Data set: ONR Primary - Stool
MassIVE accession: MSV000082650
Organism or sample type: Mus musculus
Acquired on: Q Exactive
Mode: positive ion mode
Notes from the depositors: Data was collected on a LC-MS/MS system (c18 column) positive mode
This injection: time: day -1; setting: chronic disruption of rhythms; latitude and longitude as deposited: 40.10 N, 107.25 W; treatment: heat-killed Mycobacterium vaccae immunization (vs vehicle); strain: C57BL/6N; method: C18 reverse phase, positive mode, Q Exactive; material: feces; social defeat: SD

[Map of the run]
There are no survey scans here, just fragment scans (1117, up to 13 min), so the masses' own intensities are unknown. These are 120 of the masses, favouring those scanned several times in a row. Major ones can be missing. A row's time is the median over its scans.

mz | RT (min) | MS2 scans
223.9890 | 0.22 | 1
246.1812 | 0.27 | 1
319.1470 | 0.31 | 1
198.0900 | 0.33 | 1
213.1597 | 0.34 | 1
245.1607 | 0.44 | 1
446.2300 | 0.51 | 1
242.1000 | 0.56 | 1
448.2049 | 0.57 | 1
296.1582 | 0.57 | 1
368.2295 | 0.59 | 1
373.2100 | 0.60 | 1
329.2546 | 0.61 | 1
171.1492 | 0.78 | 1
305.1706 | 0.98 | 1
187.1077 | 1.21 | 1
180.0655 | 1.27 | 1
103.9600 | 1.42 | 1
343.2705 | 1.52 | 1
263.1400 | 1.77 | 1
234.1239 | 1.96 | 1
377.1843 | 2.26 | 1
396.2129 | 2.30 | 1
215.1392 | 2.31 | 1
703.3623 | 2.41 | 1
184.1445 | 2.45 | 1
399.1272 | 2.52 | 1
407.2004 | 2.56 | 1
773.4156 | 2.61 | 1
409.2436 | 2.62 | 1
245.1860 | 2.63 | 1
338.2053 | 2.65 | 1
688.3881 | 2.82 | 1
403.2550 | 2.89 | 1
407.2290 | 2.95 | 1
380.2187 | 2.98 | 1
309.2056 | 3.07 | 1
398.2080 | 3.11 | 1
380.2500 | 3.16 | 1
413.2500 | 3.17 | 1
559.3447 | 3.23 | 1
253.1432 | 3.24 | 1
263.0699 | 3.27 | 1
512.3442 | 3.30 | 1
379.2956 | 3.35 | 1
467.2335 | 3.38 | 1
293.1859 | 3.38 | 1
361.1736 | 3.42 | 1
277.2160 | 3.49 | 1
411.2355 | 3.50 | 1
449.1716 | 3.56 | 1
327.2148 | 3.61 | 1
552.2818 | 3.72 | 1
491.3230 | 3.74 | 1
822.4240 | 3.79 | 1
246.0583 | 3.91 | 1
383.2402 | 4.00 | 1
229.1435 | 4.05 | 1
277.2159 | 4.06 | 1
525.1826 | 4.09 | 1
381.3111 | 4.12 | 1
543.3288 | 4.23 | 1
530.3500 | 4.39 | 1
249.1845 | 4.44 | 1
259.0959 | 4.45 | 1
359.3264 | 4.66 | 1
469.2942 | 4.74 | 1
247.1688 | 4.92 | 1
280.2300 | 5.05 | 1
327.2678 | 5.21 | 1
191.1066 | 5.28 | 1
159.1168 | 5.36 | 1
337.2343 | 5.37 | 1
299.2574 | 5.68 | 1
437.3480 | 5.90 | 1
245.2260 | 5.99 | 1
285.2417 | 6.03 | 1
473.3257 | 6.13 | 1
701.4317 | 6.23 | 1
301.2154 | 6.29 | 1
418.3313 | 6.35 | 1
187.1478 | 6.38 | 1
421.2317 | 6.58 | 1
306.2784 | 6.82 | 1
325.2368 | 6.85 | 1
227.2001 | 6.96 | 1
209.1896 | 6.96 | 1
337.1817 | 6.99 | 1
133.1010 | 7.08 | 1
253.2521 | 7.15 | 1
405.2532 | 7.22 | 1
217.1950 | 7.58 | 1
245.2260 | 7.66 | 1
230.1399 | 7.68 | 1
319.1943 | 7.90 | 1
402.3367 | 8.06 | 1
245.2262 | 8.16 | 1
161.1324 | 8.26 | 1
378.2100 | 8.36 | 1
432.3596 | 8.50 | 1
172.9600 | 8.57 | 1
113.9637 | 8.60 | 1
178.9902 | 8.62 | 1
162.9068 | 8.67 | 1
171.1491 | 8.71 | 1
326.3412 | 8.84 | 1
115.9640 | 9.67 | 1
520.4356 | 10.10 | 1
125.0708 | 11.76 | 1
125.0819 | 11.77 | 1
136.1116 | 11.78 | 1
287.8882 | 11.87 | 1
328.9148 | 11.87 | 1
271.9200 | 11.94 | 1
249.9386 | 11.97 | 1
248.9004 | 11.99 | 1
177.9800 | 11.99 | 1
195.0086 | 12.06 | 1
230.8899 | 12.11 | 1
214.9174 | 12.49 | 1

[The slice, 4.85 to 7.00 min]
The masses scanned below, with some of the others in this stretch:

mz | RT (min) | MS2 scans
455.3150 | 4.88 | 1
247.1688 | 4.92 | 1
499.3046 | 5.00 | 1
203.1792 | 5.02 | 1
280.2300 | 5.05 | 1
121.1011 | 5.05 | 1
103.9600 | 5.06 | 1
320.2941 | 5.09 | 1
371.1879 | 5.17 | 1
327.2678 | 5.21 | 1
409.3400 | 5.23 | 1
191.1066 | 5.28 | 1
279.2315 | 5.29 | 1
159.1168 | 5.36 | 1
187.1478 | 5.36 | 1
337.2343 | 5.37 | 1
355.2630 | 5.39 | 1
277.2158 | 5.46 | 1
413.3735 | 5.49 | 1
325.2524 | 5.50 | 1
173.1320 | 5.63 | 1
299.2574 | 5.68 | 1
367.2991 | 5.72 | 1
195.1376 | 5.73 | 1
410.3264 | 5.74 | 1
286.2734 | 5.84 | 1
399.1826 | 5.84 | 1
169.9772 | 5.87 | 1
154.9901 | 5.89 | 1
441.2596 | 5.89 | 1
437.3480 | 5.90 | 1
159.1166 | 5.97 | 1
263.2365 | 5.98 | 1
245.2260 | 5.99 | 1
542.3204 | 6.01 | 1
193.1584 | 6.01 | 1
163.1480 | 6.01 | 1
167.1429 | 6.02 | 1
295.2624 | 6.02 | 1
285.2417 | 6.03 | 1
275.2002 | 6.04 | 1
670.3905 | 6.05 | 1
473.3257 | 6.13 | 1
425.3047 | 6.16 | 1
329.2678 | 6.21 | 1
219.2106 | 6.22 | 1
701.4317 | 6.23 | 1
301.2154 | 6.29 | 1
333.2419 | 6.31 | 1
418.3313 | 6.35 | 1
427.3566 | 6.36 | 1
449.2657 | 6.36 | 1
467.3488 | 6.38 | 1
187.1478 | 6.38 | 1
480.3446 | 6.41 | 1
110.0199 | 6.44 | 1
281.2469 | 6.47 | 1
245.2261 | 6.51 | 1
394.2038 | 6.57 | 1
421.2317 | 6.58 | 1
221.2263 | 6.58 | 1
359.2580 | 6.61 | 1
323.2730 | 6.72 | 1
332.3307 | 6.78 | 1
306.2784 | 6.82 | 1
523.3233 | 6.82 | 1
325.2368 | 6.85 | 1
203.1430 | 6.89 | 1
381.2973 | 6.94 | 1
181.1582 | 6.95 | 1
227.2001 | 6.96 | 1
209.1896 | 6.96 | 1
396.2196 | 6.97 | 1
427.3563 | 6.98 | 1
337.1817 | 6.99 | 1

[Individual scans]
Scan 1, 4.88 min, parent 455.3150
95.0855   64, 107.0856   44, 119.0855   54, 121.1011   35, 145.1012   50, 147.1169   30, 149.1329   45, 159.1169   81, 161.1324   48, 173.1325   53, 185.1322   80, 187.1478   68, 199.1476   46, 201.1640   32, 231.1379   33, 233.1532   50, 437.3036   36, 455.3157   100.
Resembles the [M+H]+ spectrum of Platanic acid (CC(=O)C1CCC2(C(=O)O)CCC3(C)C(CCC4C5(C)CCC(O)C(C)(C)C5CCC43C)C12, m/z 459.3469); the precursor differs by -H4. So [M+H]+ of C29H42O4. Probably four fewer hydrogens (two more double bonds or rings); the site is not known. The formula is firmer than the structure.
Fragment ions: 455.3157 = C29H43O4+ (precursor); 437.3036 = C29H41O3+ (loss of H2O); 233.1532 = C15H21O2+; 201.1640 = C15H21+; 199.1476 = C15H19+; 187.1478 = C14H19+; 185.1322 = C14H17+; 173.1325 = C13H17+; 161.1324 = C12H17+; 159.1169 = C12H15+; 149.1329 = C11H17+; 147.1169 = C11H15+; 145.1012 = C11H13+; 121.1011 = C9H13+; 119.0855 = C9H11+; 107.0856 = C8H11+; 95.0855 = C7H11+

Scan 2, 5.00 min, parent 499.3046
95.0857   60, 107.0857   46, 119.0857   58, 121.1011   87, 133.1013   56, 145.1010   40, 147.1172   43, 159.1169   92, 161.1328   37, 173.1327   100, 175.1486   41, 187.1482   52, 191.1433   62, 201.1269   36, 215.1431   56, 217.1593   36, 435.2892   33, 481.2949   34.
Composition C30H43O6+; not identified further. Estimated probability 1.00. Likely class: Prenol lipids.
Fragment ions: 481.2949 = C30H41O5+ (loss of H2O); 435.2892 = C29H39O3+ (loss of CH2O2 + H2O); 217.1593 = C15H21O+; 215.1431 = C15H19O+; 201.1269 = C14H17O+; 191.1433 = C13H19O+; 187.1482 = C14H19+; 175.1486 = C13H19+; 173.1327 = C13H17+; 161.1328 = C12H17+; 159.1169 = C12H15+; 147.1172 = C11H15+; 145.1010 = C11H13+; 133.1013 = C10H13+; 121.1011 = C9H13+; 119.0857 = C9H11+; 107.0857 = C8H11+; 95.0857 = C7H11+

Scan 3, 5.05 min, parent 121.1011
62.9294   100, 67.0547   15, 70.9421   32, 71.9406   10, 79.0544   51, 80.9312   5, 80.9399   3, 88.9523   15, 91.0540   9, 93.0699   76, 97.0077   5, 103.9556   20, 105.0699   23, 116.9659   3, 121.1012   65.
Composition C9H13+; not identified further. This scan alone may not settle the call.

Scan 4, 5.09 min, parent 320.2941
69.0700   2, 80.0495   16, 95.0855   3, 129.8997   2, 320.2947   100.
Composition C21H38NO+; not identified further. Estimated probability 0.97. Likely class: Pyridines and derivatives.
Fragment ions: 320.2947 = C21H38NO+ (precursor); 95.0855 = C7H11+; 80.0495 = C5H6N+; 69.0700 = C5H9+

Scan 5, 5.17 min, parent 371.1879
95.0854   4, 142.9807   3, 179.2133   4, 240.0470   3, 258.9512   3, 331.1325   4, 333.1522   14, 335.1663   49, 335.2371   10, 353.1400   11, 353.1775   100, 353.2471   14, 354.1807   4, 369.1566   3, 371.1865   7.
Losses from the precursor: H2O to 353.1775, 2 H2O to 335.1663. Tentative formulas, best first: C19H31O5S+ 0.44. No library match.

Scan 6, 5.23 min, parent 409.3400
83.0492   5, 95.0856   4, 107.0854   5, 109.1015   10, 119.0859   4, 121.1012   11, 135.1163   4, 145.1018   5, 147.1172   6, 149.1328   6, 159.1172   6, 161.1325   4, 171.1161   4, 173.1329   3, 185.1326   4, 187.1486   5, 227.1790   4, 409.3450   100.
Low-mass fragments fit 173.1329 C13H17+, 171.1161 C13H15+, 161.1325 C12H17+, 159.1172 C12H15+, 149.1328 C11H17+, 147.1172 C11H15+, 145.1018 C11H13+, 135.1163 C10H15+, 121.1012 C9H13+, 119.0859 C9H11+, 109.1015 C8H13+, 107.0854 C8H11+, 95.0856 C7H11+, 83.0492 C5H7O+. Tentative formulas, best first: C24H45N2O3+ 0.21. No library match.

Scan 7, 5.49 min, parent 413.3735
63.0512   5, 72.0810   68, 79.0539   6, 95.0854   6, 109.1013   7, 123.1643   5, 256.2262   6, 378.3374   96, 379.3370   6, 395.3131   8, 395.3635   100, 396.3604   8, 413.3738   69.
Ion formula probably C24H49N2O3+. Estimated probability 0.74.
Fragment ions: 413.3738 = C24H49N2O3+ (precursor); 395.3635 = C24H47N2O2+ (loss of H2O); 378.3374 = C24H44NO2+ (loss of H2O + NH3); 256.2262 = C15H30NO2+; 109.1013 = C8H13+; 95.0854 = C7H11+; 79.0539 = C6H7+; 72.0810 = C4H10N+

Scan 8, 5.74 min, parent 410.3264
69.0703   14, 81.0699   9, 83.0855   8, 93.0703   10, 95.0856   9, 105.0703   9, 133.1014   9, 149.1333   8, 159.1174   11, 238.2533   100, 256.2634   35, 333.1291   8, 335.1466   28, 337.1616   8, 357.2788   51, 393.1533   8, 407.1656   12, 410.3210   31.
Composition C24H44NO4+; not identified further. Estimated probability 0.94.
Fragment ions: 357.2788 = C24H37O2+ (loss of 2 H2O + NH3); 256.2634 = C16H34NO+; 238.2533 = C16H32N+; 159.1174 = C12H15+; 149.1333 = C11H17+; 133.1014 = C10H13+; 105.0703 = C8H9+; 95.0856 = C7H11+; 93.0703 = C7H9+; 83.0855 = C6H11+; 81.0699 = C6H9+; 69.0703 = C5H9+

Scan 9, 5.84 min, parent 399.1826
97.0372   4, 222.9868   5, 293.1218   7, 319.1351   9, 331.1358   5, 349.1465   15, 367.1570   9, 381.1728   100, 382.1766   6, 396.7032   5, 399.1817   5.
Losses from the precursor: H2O to 381.1728. Tentative formulas, best first: C20H31O6S+ 0.81. Top candidate: [M+H]+ of C20H30O6S. Assuming C20H31O6S+: fragments: 381.1728 C20H29O5S+, 367.1570 C19H27O5S+, 349.1465 C19H25O4S+, 331.1358 C19H23O3S+, 319.1351 C18H23O3S+, 293.1218 C16H21O3S+. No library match.

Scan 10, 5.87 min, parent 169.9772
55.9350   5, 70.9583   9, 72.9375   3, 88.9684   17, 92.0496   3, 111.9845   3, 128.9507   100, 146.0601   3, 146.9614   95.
Likely inorganic or metal-containing ion. Estimated probability 0.80.

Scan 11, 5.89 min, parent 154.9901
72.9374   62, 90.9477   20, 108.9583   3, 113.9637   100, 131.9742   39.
Likely inorganic or metal-containing ion. Estimated probability 0.80.

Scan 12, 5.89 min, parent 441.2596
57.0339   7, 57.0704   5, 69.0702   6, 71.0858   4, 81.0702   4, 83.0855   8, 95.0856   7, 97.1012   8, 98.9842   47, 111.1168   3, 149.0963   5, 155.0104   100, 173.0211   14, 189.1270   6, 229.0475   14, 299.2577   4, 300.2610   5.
A weak lead: LPG O-14:1, C20H41O8P, [M+H]+. Estimated probability 0.63.
Fragment ions: 299.2577 = C18H35O3+; 229.0475 = C6H14O7P+; 189.1270 = C13H17O+; 173.0211 = C3H10O6P+; 155.0104 = C3H8O5P+; 149.0963 = C10H13O+; 98.9842 = H4O4P+; 97.1012 = C7H13+; 95.0856 = C7H11+; 83.0855 = C6H11+; 81.0702 = C6H9+; 71.0858 = C5H11+; 69.0702 = C5H9+; 57.0704 = C4H9+; 57.0339 = C3H5O+

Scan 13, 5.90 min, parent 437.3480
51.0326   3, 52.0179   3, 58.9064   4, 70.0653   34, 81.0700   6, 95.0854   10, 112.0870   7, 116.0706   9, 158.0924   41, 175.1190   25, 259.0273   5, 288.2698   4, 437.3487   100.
Probably FA 18:2 amide of arginine, C24H44N4O3, as [M+H]+. Estimated probability 0.77.
Fragment ions: 437.3487 = C24H45N4O3+ (precursor); 288.2698 = C20H34N+; 175.1190 = C6H15N4O2+; 158.0924 = C6H12N3O2+; 116.0706 = C5H10NO2+; 112.0870 = C5H10N3+; 95.0854 = C7H11+; 81.0700 = C6H9+; 70.0653 = C4H8N+; 52.0179 = C3H2N+

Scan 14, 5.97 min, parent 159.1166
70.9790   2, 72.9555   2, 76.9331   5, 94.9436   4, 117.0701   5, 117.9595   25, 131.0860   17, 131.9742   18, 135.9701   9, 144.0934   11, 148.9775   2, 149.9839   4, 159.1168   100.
Composition C12H15+; not identified further. This scan alone may not settle the call.

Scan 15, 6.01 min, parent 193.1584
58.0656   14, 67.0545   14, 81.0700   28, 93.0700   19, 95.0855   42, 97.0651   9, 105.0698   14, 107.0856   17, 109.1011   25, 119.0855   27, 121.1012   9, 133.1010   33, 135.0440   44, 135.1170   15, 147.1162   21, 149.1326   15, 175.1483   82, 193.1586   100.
Ion C13H21O+, likely [M+H]+ of C13H20O; structure open. Estimated probability 0.81.
Fragment ions: 193.1586 = C13H21O+ (precursor); 175.1483 = C13H19+ (loss of H2O); 149.1326 = C11H17+ (loss of C2H4O); 147.1162 = C11H15+ (loss of C2H6O); 135.1170 = C10H15+ (loss of C3H6O); 133.1010 = C10H13+ (loss of C3H8O); 121.1012 = C9H13+ (loss of C4H8O); 119.0855 = C9H11+ (loss of C4H10O); 109.1011 = C8H13+ (loss of C5H8O); 107.0856 = C8H11+ (loss of C5H10O); 105.0698 = C8H9+ (loss of C5H12O); 97.0651 = C6H9O+ (loss of C7H12); 95.0855 = C7H11+ (loss of C6H10O); 93.0700 = C7H9+; 81.0700 = C6H9+; 67.0545 = C5H7+

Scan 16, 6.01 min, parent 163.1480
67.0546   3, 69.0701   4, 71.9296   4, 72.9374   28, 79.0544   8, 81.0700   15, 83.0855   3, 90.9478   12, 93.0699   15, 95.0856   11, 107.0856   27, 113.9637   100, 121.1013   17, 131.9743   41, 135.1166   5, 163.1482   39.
Composition C12H19+; not identified further. This scan alone may not settle the call. Much of the strong signal is not assigned to this ion.

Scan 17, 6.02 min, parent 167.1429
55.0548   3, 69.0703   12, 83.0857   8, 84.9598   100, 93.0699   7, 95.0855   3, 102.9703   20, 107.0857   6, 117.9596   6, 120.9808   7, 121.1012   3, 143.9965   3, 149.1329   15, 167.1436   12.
Composition C11H19O+; not identified further. Much of the strong signal is not assigned to this ion.

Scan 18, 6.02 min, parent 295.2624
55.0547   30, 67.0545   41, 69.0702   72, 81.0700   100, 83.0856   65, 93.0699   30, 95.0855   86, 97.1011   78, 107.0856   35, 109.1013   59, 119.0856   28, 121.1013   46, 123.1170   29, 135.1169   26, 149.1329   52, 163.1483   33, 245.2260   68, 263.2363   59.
A weak lead: FA 18:1;O methyl ester, C19H36O3, [M+H-H2O]+. Estimated probability 0.66.
Fragment ions: 263.2363 = C18H31O+ (loss of CH4O); 245.2260 = C18H29+; 163.1483 = C12H19+; 149.1329 = C11H17+; 135.1169 = C10H15+; 123.1170 = C9H15+; 121.1013 = C9H13+; 119.0856 = C9H11+; 109.1013 = C8H13+; 107.0856 = C8H11+; 97.1011 = C7H13+; 95.0855 = C7H11+; 93.0699 = C7H9+; 83.0856 = C6H11+; 81.0700 = C6H9+; 69.0702 = C5H9+; 67.0545 = C5H7+; 55.0547 = C4H7+

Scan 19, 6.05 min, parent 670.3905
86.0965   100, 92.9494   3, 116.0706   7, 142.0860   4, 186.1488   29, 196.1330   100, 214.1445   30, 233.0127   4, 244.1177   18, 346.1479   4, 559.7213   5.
Ion C33H56N3O11+, likely [M+H]+ of C33H55N3O11; structure open. Estimated probability 0.92. Likely class: Peptidomimetics.
Candidates for C33H55N3O11 [M+H]+, with the chance of each: CC(C)C1OC(=O)C(C(C)C)N(C)C(=O)C(C(C)C)OC(=O)C(C(C)C(=O)O)N(C)C(=O)C(C(C)C)OC(=O)C(C(C)C)N(C)C1=O (in silico) 18%; none of these 82%
Fragment ions: 244.1177 = C11H18NO5+; 214.1445 = C11H20NO3+; 196.1330 = C11H18NO2+; 186.1488 = C10H20NO2+; 142.0860 = C7H12NO2+; 116.0706 = C5H10NO2+; 86.0965 = C5H12N+

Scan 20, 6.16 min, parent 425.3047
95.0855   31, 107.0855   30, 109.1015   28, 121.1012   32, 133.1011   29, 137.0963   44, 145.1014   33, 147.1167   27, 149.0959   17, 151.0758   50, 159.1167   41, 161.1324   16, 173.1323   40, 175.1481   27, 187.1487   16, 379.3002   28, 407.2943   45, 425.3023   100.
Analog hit: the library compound | CC1(C(=O)O)CCC2(C)CCC3(C)C(=C2C1)CC(=O)C1C2(C)CCC(=O)C(C)(C)C2CCC13C | [M+H]+ | delta -44.0262 | -C2H4O. That gives C28H40O3 ([M+H]+). Treat the relationship as a lead only.
Fragment ions: 425.3023 = C28H41O3+ (precursor); 407.2943 = C28H39O2+ (loss of H2O); 379.3002 = C27H39O+ (loss of CH2O2); 187.1487 = C14H19+; 175.1481 = C13H19+; 173.1323 = C13H17+; 161.1324 = C12H17+; 159.1167 = C12H15+; 149.0959 = C10H13O+; 147.1167 = C11H15+; 145.1014 = C11H13+; 137.0963 = C9H13O+; 133.1011 = C10H13+; 121.1012 = C9H13+; 109.1015 = C8H13+; 107.0855 = C8H11+; 95.0855 = C7H11+

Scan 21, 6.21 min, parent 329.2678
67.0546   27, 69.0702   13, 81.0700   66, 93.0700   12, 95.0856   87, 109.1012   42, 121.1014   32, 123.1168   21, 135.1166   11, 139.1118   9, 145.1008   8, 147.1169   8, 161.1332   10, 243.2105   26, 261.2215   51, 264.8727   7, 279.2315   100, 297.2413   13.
Ion C19H37O4+, likely [M+H]+ of C19H36O4; structure open. Estimated probability 0.84.
Fragment ions: 297.2413 = C18H33O3+ (loss of CH4O); 279.2315 = C18H31O2+; 261.2215 = C18H29O+; 243.2105 = C18H27+; 161.1332 = C12H17+; 147.1169 = C11H15+; 145.1008 = C11H13+; 139.1118 = C9H15O+; 135.1166 = C10H15+; 123.1168 = C9H15+; 121.1014 = C9H13+; 109.1012 = C8H13+; 95.0856 = C7H11+; 93.0700 = C7H9+; 81.0700 = C6H9+; 69.0702 = C5H9+; 67.0546 = C5H7+

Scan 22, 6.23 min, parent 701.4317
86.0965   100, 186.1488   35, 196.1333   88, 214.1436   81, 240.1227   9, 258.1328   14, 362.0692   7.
Ion C34H61N4O11+, likely [M+NH4]+ of C34H57N3O11; structure open. Estimated probability 0.93. Likely class: Peptidomimetics.
Candidates for C34H57N3O11 [M+NH4]+, with the chance of each: CCC(C(=O)O)C1C(=O)OC(C(C)C)C(=O)N(C)C(C(C)C)C(=O)OC(C(C)C)C(=O)N(C)C(C(C)C)C(=O)OC(C(C)C)C(=O)N1C (in silico) 6%; CC(C)C1OC(=O)C(C(C)C)N(C)C(=O)C(C(C)C)OC(=O)C(C(C)CC(=O)O)N(C)C(=O)C(C(C)C)OC(=O)C(C(C)C)N(C)C1=O (in silico) 4%; CCC(C(=O)O)C1OC(=O)C(C(C)C)N(C)C(=O)C(C(C)C)OC(=O)C(C(C)C)N(C)C(=O)C(C(C)C)OC(=O)C(C(C)C)N(C)C1=O (in silico) 3%; none of these 87%
Fragment ions: 258.1328 = C12H20NO5+; 240.1227 = C12H18NO4+; 214.1436 = C11H20NO3+; 196.1333 = C11H18NO2+; 186.1488 = C10H20NO2+; 86.0965 = C5H12N+

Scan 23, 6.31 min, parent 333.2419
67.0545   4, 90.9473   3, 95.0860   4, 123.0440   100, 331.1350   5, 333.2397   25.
Composition C21H33O3+; not identified further. Estimated probability 0.99.
Fragment ions: 333.2397 = C21H33O3+ (precursor); 123.0440 = C7H7O2+

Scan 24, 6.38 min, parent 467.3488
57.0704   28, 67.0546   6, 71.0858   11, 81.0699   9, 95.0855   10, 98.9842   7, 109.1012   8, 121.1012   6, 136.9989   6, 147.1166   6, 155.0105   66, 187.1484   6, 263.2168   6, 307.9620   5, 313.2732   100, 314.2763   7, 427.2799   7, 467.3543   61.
Low-mass fragments fit 147.1166 C11H15+, 121.1012 C9H13+, 109.1012 C8H13+, 95.0855 C7H11+, 81.0699 C6H9+, 71.0858 C5H11+, 67.0546 C5H7+, 57.0704 C4H9+. Tentative formulas, best first: C24H52O6P+ 0.45; C29H48NaO3+ 0.17. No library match.

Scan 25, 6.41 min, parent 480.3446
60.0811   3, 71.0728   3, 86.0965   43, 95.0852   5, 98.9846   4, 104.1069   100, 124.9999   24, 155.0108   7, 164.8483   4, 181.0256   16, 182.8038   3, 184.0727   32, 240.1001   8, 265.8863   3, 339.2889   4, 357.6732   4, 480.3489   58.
LPC O-16:1, C24H50NO6P, [M+H]+ (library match). (ether lysophosphatidylcholine).
Fragment ions: 480.3489 = C24H51NO6P+ (precursor); 240.1001 = C8H19NO5P+; 184.0727 = C5H15NO4P+; 181.0256 = C5H10O5P+; 124.9999 = C2H6O4P+; 104.1069 = C5H14NO+; 86.0965 = C5H12N+; 60.0811 = C3H10N+

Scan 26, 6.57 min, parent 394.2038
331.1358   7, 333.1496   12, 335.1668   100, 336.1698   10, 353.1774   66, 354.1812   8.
Ion formula probably C22H25FN5O+. This ion alone may not settle the call. Estimated probability 0.82.
Fragment ions: 353.1774 = C20H22FN4O+ (loss of C2H3N); 335.1668 = C20H20FN4+ (loss of C2H5NO); 333.1496 = C20H18FN4+ (loss of C2H7NO); 331.1358 = C20H16FN4+

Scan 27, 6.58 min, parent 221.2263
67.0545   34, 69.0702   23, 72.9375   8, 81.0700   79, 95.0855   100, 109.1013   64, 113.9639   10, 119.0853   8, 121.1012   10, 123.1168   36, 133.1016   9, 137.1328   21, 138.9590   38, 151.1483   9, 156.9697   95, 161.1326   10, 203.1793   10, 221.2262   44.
Composition C16H29+; not identified further. Estimated probability 0.99.
Fragment ions: 221.2262 = C16H29+ (precursor); 151.1483 = C11H19+ (loss of C5H10); 137.1328 = C10H17+ (loss of C6H12); 123.1168 = C9H15+ (loss of C7H14); 121.1012 = C9H13+; 109.1013 = C8H13+; 95.0855 = C7H11+; 81.0700 = C6H9+; 69.0702 = C5H9+; 67.0545 = C5H7+

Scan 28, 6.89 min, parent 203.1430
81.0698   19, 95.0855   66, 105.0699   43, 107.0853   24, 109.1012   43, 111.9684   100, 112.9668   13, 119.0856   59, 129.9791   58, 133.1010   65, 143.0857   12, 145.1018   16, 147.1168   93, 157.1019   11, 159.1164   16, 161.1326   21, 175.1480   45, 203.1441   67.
Composition C14H19O+; not identified further. Estimated probability 1.00.
Fragment ions: 203.1441 = C14H19O+ (precursor); 175.1480 = C13H19+ (loss of CO); 161.1326 = C12H17+ (loss of C2H2O); 159.1164 = C12H15+ (loss of C2H4O); 157.1019 = C12H13+ (loss of C2H6O); 147.1168 = C11H15+ (loss of C3H4O); 145.1018 = C11H13+ (loss of C3H6O); 143.0857 = C11H11+ (loss of C3H8O); 133.1010 = C10H13+ (loss of C4H6O); 119.0856 = C9H11+ (loss of C5H8O); 109.1012 = C8H13+ (loss of C6H6O); 107.0853 = C8H11+ (loss of C6H8O); 105.0699 = C8H9+ (loss of C6H10O); 95.0855 = C7H11+; 81.0698 = C6H9+

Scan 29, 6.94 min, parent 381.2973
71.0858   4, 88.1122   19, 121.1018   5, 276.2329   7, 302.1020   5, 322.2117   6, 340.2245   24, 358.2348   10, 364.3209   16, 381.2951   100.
Low-mass fragments fit 121.1018 C9H13+, 88.1122 C5H14N+, 71.0858 C5H11+. No formula scored well. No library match.

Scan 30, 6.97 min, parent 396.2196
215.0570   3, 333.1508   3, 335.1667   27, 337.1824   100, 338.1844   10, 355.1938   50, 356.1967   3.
Tentative formulas, best first: C21H34NO4S+ 0.83. Top candidate: [M+H]+ of C21H33NO4S. Assuming C21H34NO4S+: fragment formulas: 355.1938 C19H31O4S+, 337.1824 C19H29O3S+, 335.1667 C19H27O3S+. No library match.

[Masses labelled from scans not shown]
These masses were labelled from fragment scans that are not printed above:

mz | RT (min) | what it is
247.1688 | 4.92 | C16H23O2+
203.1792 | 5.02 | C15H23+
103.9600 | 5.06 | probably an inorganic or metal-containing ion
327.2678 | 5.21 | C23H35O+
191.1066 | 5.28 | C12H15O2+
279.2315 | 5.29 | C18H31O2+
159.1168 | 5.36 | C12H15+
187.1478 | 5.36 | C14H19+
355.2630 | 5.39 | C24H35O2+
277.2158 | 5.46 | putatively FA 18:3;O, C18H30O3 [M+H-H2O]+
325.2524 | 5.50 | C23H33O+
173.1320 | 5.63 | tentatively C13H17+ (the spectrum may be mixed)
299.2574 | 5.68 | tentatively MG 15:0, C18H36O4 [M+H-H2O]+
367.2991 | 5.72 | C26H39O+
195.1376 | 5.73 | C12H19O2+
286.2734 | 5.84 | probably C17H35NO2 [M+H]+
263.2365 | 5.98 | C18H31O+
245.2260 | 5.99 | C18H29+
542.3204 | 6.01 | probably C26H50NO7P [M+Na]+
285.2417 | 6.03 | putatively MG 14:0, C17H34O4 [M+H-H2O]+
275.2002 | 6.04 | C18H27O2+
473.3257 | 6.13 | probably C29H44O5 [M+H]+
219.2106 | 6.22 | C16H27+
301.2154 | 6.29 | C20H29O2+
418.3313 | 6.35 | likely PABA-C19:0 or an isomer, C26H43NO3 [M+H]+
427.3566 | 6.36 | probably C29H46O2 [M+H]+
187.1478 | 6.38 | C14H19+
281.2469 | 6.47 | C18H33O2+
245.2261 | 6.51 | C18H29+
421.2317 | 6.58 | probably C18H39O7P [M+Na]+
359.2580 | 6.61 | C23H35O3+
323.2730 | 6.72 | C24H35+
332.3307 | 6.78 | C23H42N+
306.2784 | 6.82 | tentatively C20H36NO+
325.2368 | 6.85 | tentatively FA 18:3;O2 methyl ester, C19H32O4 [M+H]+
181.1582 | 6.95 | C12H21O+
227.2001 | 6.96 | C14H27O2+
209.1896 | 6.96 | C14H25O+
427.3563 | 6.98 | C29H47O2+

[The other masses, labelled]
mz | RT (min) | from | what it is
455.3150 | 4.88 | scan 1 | probably C29H42O4 [M+H]+
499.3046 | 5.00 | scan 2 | C30H43O6+
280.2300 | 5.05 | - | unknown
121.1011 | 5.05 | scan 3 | probably C9H13+
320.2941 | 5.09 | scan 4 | C21H38NO+
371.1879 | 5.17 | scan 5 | unknown
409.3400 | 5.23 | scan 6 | unknown
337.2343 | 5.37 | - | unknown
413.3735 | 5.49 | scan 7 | tentatively C24H49N2O3+
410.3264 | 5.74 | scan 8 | C24H44NO4+
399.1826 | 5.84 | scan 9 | unknown
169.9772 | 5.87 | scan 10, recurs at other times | probably an inorganic or metal-containing ion (perhaps background, or a peak's tail)
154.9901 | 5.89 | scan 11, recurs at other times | probably an inorganic or metal-containing ion (perhaps background, or a peak's tail)
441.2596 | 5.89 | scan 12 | tentatively LPG O-14:1, C20H41O8P [M+H]+
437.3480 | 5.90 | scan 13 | likely FA 18:2 amide of arginine, C24H44N4O3 [M+H]+
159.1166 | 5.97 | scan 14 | probably C12H15+
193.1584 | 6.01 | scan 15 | probably C13H20O [M+H]+
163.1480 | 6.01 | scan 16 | probably C12H19+ (the spectrum may be mixed)
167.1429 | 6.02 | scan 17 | probably C11H19O+ (the spectrum may be mixed)
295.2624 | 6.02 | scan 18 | tentatively FA 18:1;O methyl ester, C19H36O3 [M+H-H2O]+
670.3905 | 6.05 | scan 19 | probably C33H55N3O11 [M+H]+
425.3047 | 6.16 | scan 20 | probably C28H40O3 [M+H]+
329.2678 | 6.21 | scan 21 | probably C19H36O4 [M+H]+
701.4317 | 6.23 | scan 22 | probably C34H57N3O11 [M+NH4]+
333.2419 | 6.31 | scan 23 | C21H33O3+
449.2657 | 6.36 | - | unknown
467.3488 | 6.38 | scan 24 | unknown
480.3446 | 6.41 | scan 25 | putatively LPC O-16:1, C24H50NO6P [M+H]+
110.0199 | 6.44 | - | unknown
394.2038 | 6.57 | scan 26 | tentatively C22H25FN5O+
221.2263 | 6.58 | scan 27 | C16H29+
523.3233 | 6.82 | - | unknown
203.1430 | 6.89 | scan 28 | C14H19O+
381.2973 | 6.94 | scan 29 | unknown
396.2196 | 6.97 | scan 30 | unknown
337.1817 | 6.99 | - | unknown